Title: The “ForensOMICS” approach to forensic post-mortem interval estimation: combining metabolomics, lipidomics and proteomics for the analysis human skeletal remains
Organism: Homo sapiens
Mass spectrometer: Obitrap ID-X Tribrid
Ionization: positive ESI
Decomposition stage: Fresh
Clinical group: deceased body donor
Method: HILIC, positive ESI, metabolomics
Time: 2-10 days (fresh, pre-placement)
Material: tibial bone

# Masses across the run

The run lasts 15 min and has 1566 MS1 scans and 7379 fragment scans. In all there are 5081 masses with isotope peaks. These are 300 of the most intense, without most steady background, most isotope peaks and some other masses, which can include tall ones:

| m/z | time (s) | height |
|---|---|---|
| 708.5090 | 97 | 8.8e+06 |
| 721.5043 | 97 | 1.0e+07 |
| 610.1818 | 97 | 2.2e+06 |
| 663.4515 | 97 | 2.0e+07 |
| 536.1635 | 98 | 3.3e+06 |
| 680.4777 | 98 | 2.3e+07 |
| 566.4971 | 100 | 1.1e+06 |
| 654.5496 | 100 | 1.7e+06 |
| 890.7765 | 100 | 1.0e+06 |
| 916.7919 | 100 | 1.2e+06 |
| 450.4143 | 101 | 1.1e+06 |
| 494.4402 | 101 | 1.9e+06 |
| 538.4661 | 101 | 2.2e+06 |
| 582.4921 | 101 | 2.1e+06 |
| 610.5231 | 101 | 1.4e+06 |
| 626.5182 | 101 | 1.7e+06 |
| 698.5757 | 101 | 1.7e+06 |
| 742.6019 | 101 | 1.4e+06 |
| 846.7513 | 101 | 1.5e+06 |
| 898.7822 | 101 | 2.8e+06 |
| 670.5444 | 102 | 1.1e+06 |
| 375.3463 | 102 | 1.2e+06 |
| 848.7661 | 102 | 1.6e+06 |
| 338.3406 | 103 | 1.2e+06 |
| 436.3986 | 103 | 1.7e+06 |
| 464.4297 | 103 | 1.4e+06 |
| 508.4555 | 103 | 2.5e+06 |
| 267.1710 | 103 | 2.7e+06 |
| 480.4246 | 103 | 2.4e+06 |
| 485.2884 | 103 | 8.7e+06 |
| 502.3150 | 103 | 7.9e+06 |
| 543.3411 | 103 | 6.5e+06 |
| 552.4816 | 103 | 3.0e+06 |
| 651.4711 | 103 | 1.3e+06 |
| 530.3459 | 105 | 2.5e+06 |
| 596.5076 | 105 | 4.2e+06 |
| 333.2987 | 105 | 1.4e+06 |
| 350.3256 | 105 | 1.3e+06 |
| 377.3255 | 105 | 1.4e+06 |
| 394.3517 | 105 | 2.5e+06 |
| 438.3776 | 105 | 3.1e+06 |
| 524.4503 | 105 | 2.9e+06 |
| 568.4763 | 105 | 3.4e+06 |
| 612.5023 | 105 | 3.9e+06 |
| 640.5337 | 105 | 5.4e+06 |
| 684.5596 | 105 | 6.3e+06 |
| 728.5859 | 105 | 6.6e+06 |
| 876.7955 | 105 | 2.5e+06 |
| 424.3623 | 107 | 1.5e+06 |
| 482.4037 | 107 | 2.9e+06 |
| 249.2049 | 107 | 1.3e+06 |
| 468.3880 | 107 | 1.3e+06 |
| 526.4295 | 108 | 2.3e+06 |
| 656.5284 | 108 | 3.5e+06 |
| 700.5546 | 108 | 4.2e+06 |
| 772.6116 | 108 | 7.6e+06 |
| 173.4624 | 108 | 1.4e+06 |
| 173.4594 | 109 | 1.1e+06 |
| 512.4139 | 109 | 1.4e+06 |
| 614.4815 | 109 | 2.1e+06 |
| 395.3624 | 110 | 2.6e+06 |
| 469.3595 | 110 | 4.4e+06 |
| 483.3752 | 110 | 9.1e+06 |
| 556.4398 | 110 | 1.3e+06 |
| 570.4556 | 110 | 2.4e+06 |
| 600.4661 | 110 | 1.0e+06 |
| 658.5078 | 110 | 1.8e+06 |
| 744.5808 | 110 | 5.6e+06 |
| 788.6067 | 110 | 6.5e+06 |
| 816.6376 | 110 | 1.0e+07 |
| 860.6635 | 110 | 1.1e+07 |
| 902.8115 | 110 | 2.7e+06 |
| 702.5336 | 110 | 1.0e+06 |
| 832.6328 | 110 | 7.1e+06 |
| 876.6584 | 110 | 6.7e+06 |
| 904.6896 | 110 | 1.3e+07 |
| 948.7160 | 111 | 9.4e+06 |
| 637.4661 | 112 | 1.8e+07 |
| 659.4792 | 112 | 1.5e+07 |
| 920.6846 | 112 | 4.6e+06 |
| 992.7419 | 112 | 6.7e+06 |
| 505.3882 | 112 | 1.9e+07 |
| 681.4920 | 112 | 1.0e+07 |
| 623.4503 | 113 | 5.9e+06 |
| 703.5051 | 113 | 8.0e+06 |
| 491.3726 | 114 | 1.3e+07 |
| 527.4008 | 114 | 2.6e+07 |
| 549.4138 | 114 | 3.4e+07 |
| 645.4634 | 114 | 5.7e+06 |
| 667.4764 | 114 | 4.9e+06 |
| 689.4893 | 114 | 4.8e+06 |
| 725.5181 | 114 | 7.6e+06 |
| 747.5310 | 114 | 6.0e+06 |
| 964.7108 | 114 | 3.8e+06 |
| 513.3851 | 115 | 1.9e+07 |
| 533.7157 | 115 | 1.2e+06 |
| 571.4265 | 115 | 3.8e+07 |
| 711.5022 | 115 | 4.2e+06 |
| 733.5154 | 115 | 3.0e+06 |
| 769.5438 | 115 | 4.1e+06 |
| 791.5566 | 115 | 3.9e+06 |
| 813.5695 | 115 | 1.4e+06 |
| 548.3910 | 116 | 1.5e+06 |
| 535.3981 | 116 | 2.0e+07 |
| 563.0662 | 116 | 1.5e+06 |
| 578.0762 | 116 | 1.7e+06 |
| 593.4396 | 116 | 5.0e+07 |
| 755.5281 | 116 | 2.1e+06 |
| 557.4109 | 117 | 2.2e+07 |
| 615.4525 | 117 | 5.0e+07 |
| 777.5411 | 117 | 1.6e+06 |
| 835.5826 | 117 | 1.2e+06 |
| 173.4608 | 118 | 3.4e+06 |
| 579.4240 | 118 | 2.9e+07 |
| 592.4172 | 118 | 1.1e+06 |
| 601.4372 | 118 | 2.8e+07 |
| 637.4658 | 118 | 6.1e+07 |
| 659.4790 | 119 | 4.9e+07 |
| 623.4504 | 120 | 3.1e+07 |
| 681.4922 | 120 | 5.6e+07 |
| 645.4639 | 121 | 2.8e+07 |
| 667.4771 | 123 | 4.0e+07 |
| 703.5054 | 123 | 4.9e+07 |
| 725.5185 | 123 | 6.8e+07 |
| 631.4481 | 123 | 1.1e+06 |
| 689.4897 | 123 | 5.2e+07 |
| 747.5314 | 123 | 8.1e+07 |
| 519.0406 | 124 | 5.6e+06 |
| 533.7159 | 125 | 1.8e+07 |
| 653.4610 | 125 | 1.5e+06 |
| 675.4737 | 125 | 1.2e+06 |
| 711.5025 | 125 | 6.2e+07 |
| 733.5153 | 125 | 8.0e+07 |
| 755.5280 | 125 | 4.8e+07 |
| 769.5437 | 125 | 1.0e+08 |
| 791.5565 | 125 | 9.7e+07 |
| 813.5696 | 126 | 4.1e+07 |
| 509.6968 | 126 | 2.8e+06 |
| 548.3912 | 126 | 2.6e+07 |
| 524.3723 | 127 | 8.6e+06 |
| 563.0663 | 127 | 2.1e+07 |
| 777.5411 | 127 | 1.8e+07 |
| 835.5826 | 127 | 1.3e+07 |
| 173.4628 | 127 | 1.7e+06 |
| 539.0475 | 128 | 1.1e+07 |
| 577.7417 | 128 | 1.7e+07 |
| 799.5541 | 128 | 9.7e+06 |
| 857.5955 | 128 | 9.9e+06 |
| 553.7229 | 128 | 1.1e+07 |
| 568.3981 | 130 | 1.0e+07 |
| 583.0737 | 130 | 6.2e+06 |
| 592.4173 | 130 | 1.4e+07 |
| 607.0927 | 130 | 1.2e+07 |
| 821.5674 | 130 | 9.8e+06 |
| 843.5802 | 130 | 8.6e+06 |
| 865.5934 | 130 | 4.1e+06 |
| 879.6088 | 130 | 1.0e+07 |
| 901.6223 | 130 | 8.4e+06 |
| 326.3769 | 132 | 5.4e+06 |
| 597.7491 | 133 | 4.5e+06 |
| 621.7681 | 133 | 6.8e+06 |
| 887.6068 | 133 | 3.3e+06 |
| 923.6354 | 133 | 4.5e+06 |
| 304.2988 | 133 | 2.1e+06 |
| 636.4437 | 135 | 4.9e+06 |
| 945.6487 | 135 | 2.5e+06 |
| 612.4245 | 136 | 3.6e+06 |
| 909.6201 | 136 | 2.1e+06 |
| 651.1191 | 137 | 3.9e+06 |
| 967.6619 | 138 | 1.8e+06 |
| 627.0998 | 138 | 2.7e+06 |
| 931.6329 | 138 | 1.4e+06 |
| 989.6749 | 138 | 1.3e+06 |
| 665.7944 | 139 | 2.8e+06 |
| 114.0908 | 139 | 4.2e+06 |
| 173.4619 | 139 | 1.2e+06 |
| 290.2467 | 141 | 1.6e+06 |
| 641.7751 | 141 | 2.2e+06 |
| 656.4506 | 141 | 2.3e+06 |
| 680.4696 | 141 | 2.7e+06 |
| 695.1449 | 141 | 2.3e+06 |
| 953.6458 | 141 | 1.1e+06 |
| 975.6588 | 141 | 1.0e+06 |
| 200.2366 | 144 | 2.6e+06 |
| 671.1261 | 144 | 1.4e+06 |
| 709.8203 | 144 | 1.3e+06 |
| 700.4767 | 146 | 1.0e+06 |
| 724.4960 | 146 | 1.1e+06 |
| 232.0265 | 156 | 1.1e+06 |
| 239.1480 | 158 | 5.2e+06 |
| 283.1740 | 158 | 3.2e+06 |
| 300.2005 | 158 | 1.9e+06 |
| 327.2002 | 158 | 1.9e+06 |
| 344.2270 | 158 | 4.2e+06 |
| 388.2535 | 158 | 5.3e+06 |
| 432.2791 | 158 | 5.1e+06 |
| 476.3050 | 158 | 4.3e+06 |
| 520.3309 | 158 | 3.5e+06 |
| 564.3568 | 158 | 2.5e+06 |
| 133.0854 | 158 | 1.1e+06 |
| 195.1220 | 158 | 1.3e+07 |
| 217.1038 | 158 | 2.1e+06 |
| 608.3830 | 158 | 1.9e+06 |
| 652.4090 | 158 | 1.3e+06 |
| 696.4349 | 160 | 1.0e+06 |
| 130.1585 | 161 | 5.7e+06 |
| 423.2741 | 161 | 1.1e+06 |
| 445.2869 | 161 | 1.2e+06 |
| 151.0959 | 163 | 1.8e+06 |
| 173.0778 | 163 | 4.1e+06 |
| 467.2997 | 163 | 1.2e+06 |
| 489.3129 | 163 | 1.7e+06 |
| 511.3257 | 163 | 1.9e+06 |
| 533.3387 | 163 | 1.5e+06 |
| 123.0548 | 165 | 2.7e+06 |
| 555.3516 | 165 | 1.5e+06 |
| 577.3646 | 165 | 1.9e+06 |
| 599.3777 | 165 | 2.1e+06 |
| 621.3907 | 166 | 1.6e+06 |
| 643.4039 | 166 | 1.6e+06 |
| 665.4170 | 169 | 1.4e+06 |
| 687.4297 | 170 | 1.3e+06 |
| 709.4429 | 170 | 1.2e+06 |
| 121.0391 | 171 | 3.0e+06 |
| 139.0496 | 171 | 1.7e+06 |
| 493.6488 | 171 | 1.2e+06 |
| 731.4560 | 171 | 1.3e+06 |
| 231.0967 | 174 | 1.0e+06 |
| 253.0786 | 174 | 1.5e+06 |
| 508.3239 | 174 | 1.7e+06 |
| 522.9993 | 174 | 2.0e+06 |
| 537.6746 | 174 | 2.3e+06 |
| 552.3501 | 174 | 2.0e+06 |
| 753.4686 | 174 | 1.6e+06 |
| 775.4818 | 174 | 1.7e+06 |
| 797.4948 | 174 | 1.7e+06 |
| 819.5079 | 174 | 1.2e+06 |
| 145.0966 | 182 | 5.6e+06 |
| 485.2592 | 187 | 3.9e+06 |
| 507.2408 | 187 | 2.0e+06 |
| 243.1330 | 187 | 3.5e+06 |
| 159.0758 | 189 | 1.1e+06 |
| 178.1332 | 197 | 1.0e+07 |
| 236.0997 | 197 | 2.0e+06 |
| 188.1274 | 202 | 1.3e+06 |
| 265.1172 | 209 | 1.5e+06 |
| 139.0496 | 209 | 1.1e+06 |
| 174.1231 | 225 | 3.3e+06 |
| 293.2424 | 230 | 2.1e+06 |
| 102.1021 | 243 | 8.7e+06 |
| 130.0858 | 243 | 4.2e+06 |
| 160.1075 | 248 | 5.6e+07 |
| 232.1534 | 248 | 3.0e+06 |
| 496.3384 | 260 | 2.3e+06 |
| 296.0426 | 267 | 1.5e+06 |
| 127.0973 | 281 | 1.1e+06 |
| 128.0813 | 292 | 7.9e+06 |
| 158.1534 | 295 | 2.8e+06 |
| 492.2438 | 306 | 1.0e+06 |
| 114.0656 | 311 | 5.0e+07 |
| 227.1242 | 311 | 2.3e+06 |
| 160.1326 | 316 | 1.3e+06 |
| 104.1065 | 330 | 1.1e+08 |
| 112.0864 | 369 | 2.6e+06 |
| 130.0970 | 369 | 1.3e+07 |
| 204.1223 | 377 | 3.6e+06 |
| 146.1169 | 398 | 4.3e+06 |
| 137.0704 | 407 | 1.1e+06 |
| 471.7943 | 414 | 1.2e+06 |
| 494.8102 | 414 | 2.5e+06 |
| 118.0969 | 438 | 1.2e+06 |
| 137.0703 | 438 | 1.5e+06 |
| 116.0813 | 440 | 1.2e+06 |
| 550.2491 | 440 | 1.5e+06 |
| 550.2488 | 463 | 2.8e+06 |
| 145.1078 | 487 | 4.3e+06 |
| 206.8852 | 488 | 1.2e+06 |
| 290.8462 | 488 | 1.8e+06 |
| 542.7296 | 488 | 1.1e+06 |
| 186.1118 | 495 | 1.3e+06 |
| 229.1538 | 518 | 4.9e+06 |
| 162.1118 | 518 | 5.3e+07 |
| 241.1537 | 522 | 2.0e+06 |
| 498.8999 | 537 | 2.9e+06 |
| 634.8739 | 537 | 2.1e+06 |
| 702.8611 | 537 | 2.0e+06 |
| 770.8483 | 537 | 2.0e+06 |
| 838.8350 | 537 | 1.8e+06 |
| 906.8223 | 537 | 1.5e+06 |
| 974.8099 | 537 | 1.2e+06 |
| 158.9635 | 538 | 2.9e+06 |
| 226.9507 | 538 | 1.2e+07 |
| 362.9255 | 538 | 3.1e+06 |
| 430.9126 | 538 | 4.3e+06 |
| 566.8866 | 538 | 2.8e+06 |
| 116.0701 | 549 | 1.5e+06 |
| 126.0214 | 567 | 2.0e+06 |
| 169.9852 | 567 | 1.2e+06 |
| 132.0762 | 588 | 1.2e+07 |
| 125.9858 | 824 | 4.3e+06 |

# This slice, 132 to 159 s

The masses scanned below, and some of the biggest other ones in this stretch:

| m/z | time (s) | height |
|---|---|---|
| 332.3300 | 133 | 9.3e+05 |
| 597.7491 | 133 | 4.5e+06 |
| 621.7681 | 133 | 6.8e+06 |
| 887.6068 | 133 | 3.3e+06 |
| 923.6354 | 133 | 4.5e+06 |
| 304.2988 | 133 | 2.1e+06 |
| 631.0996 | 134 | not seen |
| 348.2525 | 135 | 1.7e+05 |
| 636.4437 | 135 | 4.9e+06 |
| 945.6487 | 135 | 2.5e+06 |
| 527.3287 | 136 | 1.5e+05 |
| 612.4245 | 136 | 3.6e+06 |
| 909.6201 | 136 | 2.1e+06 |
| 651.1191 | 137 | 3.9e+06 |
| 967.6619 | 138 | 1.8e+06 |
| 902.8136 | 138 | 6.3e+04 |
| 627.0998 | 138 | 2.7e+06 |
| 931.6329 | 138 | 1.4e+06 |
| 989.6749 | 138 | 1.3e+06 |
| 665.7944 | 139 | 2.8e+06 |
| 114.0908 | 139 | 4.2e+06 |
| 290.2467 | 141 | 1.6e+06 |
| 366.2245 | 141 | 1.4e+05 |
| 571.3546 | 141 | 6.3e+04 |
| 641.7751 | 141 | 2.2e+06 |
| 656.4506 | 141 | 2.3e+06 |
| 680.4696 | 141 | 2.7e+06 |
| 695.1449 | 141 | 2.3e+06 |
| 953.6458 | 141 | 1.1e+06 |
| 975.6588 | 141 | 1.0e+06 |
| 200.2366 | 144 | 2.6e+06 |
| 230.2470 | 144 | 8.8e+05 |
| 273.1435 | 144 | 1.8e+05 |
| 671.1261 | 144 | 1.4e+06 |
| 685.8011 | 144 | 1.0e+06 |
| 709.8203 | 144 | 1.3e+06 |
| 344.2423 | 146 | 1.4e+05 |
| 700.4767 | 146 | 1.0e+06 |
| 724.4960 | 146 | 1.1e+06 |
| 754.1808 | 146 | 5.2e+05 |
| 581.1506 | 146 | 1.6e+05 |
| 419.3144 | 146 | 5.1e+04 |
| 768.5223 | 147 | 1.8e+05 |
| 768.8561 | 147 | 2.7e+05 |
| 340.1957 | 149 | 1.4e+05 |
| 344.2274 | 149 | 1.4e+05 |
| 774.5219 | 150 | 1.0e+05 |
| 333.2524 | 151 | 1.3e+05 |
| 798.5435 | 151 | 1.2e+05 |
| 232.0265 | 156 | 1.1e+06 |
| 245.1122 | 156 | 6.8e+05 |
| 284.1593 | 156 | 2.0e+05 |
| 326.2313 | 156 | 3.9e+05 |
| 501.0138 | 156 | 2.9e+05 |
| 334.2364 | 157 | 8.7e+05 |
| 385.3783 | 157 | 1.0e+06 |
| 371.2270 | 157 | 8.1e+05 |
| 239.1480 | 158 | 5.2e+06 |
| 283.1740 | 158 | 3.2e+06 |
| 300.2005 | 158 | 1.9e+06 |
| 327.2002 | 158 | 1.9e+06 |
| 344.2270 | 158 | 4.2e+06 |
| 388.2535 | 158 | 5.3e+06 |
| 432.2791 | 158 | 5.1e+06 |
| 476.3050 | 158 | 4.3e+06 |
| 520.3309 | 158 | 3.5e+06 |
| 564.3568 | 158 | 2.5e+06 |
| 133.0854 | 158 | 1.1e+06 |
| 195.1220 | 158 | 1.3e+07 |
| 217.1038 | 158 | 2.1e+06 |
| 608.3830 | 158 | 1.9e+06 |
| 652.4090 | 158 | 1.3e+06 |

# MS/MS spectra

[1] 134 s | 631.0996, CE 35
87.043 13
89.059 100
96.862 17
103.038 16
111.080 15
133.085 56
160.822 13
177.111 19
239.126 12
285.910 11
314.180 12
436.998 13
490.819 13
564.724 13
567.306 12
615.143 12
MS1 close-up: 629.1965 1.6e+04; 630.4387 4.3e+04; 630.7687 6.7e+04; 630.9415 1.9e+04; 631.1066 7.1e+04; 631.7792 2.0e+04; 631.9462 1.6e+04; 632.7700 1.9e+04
No confident formula. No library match.

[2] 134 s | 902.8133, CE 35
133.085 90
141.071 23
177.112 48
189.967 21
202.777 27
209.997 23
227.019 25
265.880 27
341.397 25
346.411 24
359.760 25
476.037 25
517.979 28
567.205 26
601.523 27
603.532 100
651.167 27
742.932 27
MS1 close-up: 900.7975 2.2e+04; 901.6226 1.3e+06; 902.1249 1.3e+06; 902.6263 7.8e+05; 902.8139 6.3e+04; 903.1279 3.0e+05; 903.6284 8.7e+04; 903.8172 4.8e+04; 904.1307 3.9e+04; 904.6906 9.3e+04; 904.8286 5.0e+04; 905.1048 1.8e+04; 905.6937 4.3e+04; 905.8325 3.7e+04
Composition C57H108NO6+; not identified further. Much of the strong signal is not assigned to this ion. The spectrum may be mixed.

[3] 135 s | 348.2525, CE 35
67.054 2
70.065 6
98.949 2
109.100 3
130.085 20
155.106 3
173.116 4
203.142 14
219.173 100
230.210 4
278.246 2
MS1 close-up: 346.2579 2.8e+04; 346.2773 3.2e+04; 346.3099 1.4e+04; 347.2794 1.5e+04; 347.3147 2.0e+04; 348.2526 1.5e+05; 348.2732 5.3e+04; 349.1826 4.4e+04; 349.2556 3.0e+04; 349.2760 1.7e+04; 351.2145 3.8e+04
Best ion formula, uncertain: C21H34NO3+.
Annotated peaks:
  230.210: C13H28NO2+
  219.173: C15H23O+
  203.142: C14H19O+
  130.085: C6H12NO2+
  70.065: C4H8N+

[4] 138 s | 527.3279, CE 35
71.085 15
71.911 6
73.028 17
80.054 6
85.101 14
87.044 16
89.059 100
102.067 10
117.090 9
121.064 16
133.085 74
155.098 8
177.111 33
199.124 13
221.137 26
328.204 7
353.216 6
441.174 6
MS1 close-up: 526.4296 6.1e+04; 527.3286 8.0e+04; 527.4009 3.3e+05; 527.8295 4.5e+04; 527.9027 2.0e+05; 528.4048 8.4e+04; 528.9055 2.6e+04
No confident formula. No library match. The spectrum may be mixed.

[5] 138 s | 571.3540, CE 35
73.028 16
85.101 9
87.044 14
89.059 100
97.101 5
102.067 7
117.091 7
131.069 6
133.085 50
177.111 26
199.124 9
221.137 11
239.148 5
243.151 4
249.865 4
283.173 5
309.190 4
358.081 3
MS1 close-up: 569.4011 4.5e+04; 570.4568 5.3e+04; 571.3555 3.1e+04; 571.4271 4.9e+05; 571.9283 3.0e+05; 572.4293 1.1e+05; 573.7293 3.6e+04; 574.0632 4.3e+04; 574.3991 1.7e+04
No confident formula. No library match. The spectrum may be mixed.

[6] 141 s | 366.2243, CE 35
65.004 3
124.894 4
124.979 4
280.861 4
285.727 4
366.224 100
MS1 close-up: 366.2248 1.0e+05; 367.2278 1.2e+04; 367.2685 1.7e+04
Composition C18H33NNaO5+; not identified further. This ion alone may not settle the call.

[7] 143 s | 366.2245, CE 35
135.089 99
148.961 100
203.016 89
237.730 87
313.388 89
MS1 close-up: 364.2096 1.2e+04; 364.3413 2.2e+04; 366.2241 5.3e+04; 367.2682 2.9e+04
Composition C18H33NNaO5+; not identified further. This ion alone may not settle the call. Much of the strong signal is not assigned to this ion.

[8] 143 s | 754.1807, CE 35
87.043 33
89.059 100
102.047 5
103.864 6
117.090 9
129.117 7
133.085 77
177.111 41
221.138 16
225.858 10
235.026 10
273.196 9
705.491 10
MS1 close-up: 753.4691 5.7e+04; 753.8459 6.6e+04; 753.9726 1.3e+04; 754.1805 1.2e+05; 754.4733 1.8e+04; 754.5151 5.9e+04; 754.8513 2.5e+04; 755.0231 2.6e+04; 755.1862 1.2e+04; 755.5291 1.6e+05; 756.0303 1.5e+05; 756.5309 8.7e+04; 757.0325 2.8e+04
No confident formula. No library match. The spectrum may be mixed.

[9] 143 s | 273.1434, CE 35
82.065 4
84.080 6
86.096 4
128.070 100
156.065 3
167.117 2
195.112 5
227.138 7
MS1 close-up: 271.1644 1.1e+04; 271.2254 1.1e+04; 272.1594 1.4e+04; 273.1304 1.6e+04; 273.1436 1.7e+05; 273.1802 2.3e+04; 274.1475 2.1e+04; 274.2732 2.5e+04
Likely formula C12H20N2O5 ([M+H]+, ion C12H21N2O5+). Class: Carboxylic acids and derivatives.
Annotated peaks:
  227.138: C11H19N2O3+
  195.112: C10H15N2O2+
  128.070: C6H10NO2+
  86.096: C5H12N+
  84.080: C5H10N+
Structure candidates for C12H20N2O5 [M+H]+, most likely first:
  COC(=O)N1CCCC1C(=O)NC(C(=O)O)C(C)C (in silico): 0.22
  something else: 0.78

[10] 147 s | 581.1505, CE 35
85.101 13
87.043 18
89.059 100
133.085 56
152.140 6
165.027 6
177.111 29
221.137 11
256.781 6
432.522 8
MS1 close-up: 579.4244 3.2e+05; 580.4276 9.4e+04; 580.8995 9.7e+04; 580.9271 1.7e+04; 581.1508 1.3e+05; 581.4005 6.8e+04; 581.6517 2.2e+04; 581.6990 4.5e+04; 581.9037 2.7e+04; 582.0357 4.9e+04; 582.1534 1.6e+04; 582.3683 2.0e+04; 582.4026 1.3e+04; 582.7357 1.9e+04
Ranked ion formulas (unconfirmed): C30H26N2NaO9+, score 0.47. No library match. The spectrum may be mixed.

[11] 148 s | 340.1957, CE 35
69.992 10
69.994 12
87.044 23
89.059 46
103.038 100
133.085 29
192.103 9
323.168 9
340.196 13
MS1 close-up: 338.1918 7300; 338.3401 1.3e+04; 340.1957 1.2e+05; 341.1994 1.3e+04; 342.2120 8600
Composition C14H30NO8+; not identified further.
Annotated peaks:
  340.196: C14H30NO8+ (precursor)
  323.168: C14H27O8+
  133.085: C6H13O3+
  103.038: C4H7O3+
  89.059: C4H9O2+
  87.044: C4H7O2+
Structure candidates for C14H26O8 [M+NH4]+, most likely first:
  1,4,7,10,13,16,19-heptaoxacyclohenicosan-2-one, O=C1COCCOCCOCCOCCOCCOCCO1: 0.13
  C=COCCOCCOCCOCCOCCOCC(=O)O: 0.05
  CC(C)(C)OC(=O)COCCOCCOCCOCC(=O)O: 0.03
  something else: 0.79

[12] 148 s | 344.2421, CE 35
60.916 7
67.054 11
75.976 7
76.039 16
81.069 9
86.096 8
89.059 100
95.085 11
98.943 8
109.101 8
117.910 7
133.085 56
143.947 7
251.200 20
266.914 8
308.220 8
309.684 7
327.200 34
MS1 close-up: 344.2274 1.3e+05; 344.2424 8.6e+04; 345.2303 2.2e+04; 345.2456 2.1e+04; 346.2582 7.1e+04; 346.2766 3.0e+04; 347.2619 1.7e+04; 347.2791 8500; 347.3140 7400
Likely formula C18H33NO5 ([M+H]+, ion C18H34NO5+). The spectrum may be mixed.
Annotated peaks:
  308.220: C18H30NO3+
  251.200: C16H27O2+
  109.101: C8H13+
  95.085: C7H11+
  86.096: C5H12N+
  81.069: C6H9+
  76.039: C2H6NO2+
  67.054: C5H7+
Structure candidates for C18H33NO5 [M+H]+, most likely first:
  O=C(O)CNC(=O)CCCCCCCCC(=O)CCCCCCO (in silico): 0.18
  something else: 0.82

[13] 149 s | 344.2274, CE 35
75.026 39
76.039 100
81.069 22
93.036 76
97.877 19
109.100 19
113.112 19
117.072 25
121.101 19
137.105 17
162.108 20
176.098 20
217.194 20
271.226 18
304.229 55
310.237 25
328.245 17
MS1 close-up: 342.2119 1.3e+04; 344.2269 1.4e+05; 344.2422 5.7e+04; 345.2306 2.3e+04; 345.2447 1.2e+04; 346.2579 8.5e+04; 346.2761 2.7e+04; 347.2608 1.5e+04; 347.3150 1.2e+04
Composition C14H34NO8+; not identified further. This scan alone may not settle the call. Much of the strong signal is not assigned to this ion.

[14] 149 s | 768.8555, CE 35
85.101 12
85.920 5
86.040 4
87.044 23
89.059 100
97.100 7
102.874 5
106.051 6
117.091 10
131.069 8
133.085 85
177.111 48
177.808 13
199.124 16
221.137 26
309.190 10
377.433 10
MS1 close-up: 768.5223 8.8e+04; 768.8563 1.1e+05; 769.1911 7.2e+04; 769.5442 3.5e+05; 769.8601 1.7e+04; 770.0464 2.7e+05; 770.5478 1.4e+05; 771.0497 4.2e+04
No confident formula. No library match. The spectrum may be mixed.

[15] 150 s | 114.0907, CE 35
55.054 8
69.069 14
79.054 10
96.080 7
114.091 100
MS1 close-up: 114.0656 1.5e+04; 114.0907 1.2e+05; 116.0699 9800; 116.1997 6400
Likely Caprolactam, OC1=NCCCCC1 (C6H11NO, [M+H]+).
Annotated peaks:
  114.091: C6H12NO+ (precursor)
  96.080: C6H10N+
  79.054: C6H7+
  69.069: C5H9+
  55.054: C4H7+
Structure candidates for C6H11NO [M+H]+, most likely first:
  Caprolactam, OC1=NCCCCC1: 0.71
  Cyclohexanone oxime, ON=C1CCCCC1: 0.07
  something else: 0.22

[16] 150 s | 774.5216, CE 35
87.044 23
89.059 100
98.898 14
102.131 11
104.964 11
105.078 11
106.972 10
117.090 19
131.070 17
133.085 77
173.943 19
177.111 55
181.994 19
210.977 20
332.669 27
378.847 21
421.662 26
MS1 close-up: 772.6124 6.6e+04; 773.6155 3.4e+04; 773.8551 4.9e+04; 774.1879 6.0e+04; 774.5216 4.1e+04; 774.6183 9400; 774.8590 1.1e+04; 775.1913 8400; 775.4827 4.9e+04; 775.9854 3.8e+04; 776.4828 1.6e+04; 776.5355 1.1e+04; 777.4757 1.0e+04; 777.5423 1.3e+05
No confident formula. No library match. The spectrum may be mixed.

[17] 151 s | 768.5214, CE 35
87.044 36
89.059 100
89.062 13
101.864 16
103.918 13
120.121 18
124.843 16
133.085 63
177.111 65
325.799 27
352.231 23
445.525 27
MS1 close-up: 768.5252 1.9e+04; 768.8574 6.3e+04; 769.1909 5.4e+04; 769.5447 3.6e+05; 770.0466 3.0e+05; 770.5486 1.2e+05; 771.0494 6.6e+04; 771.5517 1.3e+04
No confident formula. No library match. The spectrum may be mixed.

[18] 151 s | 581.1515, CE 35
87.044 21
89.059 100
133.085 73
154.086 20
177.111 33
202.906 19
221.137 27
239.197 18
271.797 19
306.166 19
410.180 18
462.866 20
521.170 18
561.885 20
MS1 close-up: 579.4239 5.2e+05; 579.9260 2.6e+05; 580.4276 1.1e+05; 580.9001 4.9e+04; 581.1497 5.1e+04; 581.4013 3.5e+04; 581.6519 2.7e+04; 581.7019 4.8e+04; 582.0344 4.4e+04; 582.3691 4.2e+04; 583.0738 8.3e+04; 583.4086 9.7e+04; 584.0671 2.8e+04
No confident formula. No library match. The spectrum may be mixed.

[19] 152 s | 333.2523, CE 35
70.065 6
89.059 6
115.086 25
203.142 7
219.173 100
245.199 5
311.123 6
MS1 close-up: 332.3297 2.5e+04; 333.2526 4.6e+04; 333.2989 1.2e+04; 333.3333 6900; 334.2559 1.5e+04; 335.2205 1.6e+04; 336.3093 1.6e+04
Likely formula C20H32N2O2 ([M+H]+, ion C20H33N2O2+). Class: Carboxylic acids and derivatives.
Annotated peaks:
  245.199: C16H25N2+
  219.173: C15H23O+
  203.142: C14H19O+
  115.086: C5H11N2O+
  70.065: C4H8N+

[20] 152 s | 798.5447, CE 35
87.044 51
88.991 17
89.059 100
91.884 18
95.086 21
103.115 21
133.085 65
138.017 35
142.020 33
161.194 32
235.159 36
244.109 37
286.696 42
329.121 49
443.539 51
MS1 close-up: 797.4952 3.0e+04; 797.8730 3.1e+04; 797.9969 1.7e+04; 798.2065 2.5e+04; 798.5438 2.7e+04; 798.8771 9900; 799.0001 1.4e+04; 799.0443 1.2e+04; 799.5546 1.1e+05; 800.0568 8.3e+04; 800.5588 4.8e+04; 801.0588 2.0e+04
No confident formula. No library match. The spectrum may be mixed.

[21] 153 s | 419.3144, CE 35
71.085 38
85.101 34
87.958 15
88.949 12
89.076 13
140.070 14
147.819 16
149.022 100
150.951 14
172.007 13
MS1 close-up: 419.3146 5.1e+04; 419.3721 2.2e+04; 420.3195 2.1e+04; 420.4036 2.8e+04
[M+H]+ of C26H42O4; best candidate, uncertain: Maxacalcitol, C=C1C(=CC=C2CCCC3(C)C2CCC3C(C)OCCC(C)(C)O)CC(O)CC1O. Class: Benzene and substituted derivatives. This scan alone may not settle the call.
Annotated peaks:
  149.022: C8H5O3+
  85.101: C6H13+
  71.085: C5H11+
Structure candidates for C26H42O4 [M+H]+, most likely first:
  Maxacalcitol, C=C1C(=CC=C2CCCC3(C)C2CCC3C(C)OCCC(C)(C)O)CC(O)CC1O: 0.54
  something else: 0.46

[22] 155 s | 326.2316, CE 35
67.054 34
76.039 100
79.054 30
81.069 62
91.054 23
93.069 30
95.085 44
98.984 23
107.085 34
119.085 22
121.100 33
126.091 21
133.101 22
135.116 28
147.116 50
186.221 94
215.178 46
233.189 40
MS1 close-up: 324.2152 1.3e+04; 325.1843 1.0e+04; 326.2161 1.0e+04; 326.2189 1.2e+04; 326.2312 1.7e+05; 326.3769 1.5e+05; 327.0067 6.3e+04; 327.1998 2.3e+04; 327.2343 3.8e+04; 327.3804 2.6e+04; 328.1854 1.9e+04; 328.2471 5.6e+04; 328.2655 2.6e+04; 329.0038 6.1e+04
Composition C18H32NO4+; not identified further. Class: Carboxylic acids and derivatives.
Annotated peaks:
  233.189: C16H25O+
  215.178: C16H23+
  186.221: C12H28N+
  147.116: C11H15+
  135.116: C10H15+
  133.101: C10H13+
  126.091: C7H12NO+
  121.100: C9H13+
  119.085: C9H11+
  107.085: C8H11+
  95.085: C7H11+
  93.069: C7H9+
  91.054: C7H7+
  81.069: C6H9+
  79.054: C6H7+
  76.039: C2H6NO2+
  67.054: C5H7+

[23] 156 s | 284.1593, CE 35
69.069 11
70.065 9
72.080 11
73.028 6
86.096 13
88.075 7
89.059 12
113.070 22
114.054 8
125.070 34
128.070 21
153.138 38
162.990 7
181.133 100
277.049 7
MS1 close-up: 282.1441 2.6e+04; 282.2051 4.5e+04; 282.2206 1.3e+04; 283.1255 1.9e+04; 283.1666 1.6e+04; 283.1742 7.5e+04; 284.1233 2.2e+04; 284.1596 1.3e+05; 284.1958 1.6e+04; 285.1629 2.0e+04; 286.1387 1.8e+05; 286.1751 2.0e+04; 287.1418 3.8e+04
Composition C13H22N3O4+; not identified further. This ion alone may not settle the call.
Annotated peaks:
  181.133: C10H17N2O+
  153.138: C9H17N2+
  128.070: C6H10NO2+
  125.070: C6H9N2O+
  114.054: C5H8NO2+
  113.070: C5H9N2O+
  89.059: C4H9O2+
  88.075: C4H10NO+
  86.096: C5H12N+
  73.028: C3H5O2+
  72.080: C4H10N+
  70.065: C4H8N+
  69.069: C5H9+

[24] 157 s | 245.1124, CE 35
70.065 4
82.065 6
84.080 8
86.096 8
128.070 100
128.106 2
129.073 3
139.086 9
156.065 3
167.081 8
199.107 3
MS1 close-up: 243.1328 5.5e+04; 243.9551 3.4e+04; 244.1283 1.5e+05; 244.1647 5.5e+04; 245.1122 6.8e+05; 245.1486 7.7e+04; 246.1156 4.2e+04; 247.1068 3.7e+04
Likely formula C10H16N2O5 ([M+H]+, ion C10H17N2O5+). Class: Carboxylic acids and derivatives.
Annotated peaks:
  167.081: C8H11N2O2+
  139.086: C7H11N2O+
  128.070: C6H10NO2+
  86.096: C5H12N+
  84.080: C5H10N+
  82.065: C5H8N+
  70.065: C4H8N+

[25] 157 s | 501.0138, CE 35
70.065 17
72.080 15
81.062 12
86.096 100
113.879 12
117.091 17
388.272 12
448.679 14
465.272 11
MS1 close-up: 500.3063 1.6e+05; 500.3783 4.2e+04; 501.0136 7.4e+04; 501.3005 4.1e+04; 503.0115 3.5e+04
No confident formula. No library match. The spectrum may be mixed.

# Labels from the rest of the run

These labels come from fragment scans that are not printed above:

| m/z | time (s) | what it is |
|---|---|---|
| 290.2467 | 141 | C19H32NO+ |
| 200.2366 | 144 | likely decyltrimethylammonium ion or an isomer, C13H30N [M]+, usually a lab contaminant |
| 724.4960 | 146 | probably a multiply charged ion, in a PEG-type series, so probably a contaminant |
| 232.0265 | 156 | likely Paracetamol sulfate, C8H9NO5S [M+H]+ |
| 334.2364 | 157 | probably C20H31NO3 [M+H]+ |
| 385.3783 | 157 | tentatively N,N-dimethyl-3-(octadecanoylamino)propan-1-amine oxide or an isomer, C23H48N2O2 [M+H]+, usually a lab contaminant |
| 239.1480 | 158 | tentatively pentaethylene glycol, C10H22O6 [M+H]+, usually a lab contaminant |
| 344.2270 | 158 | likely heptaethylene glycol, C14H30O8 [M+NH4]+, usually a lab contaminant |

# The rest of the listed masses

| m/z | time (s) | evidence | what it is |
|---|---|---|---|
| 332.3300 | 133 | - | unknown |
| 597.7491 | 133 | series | probably a PEG-type polymer or detergent, one of a series 44.026 Da apart in neutral mass |
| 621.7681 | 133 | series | probably a PEG-type polymer or detergent, one of a series 44.026 Da apart in neutral mass |
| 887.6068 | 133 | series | probably a PEG-type polymer or detergent, one of a series 44.026 Da apart in neutral mass |
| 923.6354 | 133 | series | probably a PEG-type polymer or detergent, one of a series 44.026 Da apart in neutral mass |
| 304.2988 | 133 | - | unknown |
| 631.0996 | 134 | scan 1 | unknown |
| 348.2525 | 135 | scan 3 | tentatively C21H34NO3+ |
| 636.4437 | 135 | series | probably a PEG-type polymer or detergent, one of a series 44.026 Da apart in neutral mass |
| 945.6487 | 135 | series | probably a PEG-type polymer or detergent, one of a series 44.026 Da apart in neutral mass |
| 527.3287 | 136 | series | probably a PEG-type polymer or detergent, one of a series 44.026 Da apart in neutral mass |
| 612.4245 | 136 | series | probably a PEG-type polymer or detergent, one of a series 44.026 Da apart in neutral mass |
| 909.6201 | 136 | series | probably a PEG-type polymer or detergent, one of a series 44.026 Da apart in neutral mass |
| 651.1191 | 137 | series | probably a PEG-type polymer or detergent, one of a series 44.026 Da apart in neutral mass |
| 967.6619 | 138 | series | probably a PEG-type polymer or detergent, one of a series 44.026 Da apart in neutral mass |
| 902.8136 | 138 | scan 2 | probably C57H108NO6+ (the spectrum may be mixed) |
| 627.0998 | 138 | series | probably a PEG-type polymer or detergent, one of a series 44.026 Da apart in neutral mass |
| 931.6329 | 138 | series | probably a PEG-type polymer or detergent, one of a series 44.026 Da apart in neutral mass |
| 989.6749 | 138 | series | probably a PEG-type polymer or detergent, one of a series 44.026 Da apart in neutral mass |
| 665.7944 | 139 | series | probably a PEG-type polymer or detergent, one of a series 44.026 Da apart in neutral mass |
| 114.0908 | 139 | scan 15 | likely Caprolactam, C6H11NO [M+H]+, usually a lab contaminant |
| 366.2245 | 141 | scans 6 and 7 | probably C18H33NNaO5+ |
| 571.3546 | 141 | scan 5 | unknown |
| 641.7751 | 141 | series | probably a PEG-type polymer or detergent, one of a series 44.026 Da apart in neutral mass |
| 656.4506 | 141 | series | probably a PEG-type polymer or detergent, one of a series 44.026 Da apart in neutral mass |
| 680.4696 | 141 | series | probably a PEG-type polymer or detergent, one of a series 44.026 Da apart in neutral mass |
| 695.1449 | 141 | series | probably a PEG-type polymer or detergent, one of a series 44.026 Da apart in neutral mass |
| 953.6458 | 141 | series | probably a PEG-type polymer or detergent, one of a series 44.026 Da apart in neutral mass |
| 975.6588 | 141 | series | probably a PEG-type polymer or detergent, one of a series 44.026 Da apart in neutral mass |
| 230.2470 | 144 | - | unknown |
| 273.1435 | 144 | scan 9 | probably C12H20N2O5 [M+H]+ |
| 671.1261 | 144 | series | probably a PEG-type polymer or detergent, one of a series 44.026 Da apart in neutral mass |
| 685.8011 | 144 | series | probably a PEG-type polymer or detergent, one of a series 44.026 Da apart in neutral mass |
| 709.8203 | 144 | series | probably a PEG-type polymer or detergent, one of a series 44.026 Da apart in neutral mass |
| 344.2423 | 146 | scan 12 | probably C18H33NO5 [M+H]+ (the spectrum may be mixed) |
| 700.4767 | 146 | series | probably a PEG-type polymer or detergent, one of a series 44.026 Da apart in neutral mass |
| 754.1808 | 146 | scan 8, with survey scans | probably an isotope peak of 753.8462 |
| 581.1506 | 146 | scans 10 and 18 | unknown |
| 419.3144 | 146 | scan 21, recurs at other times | tentatively Maxacalcitol, C26H42O4 [M+H]+ (perhaps background, or a peak's tail) |
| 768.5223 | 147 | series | probably a PEG-type polymer or detergent, one of a series 44.026 Da apart in neutral mass |
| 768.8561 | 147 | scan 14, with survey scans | probably an isotope peak of 768.5223 |
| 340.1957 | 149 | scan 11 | C14H30NO8+ |
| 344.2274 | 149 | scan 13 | probably C14H34NO8+ (the spectrum may be mixed) |
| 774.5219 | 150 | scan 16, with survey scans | probably an isotope peak of 773.8531 |
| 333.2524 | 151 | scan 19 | probably C20H32N2O2 [M+H]+ |
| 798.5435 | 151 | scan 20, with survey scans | probably an isotope peak of 797.8721 |
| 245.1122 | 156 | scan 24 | probably C10H16N2O5 [M+H]+ |
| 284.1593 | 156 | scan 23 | probably C13H22N3O4+ |
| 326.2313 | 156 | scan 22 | C18H32NO4+ |
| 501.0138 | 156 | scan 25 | unknown |
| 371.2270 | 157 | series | probably a PEG-type polymer or detergent, one of a series 44.026 Da apart in neutral mass |
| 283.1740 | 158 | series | probably a PEG-type polymer or detergent, one of a series 44.026 Da apart in neutral mass |
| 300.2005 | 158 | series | probably a PEG-type polymer or detergent, one of a series 44.026 Da apart in neutral mass |
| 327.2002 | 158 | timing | probably [M+H]+ of the molecule that gives 344.2270 (likely heptaethylene glycol), usually a lab contaminant |
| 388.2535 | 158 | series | probably a PEG-type polymer or detergent, one of a series 44.026 Da apart in neutral mass |
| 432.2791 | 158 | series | probably a PEG-type polymer or detergent, one of a series 44.026 Da apart in neutral mass |
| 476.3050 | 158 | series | probably a PEG-type polymer or detergent, one of a series 44.026 Da apart in neutral mass |
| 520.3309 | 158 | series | probably a PEG-type polymer or detergent, one of a series 44.026 Da apart in neutral mass |
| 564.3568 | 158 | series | probably a PEG-type polymer or detergent, one of a series 44.026 Da apart in neutral mass |
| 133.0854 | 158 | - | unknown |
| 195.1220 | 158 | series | probably a PEG-type polymer or detergent, one of a series 44.026 Da apart in neutral mass |
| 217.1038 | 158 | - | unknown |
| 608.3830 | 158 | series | probably a PEG-type polymer or detergent, one of a series 44.026 Da apart in neutral mass |
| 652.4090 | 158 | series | probably a PEG-type polymer or detergent, one of a series 44.026 Da apart in neutral mass |

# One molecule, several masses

- At 158 s, 2 masses probably come from one molecule, likely heptaethylene glycol (C14H30O8), usually a lab contaminant: 344.2270 [M+NH4]+ and 327.2002 [M+H]+.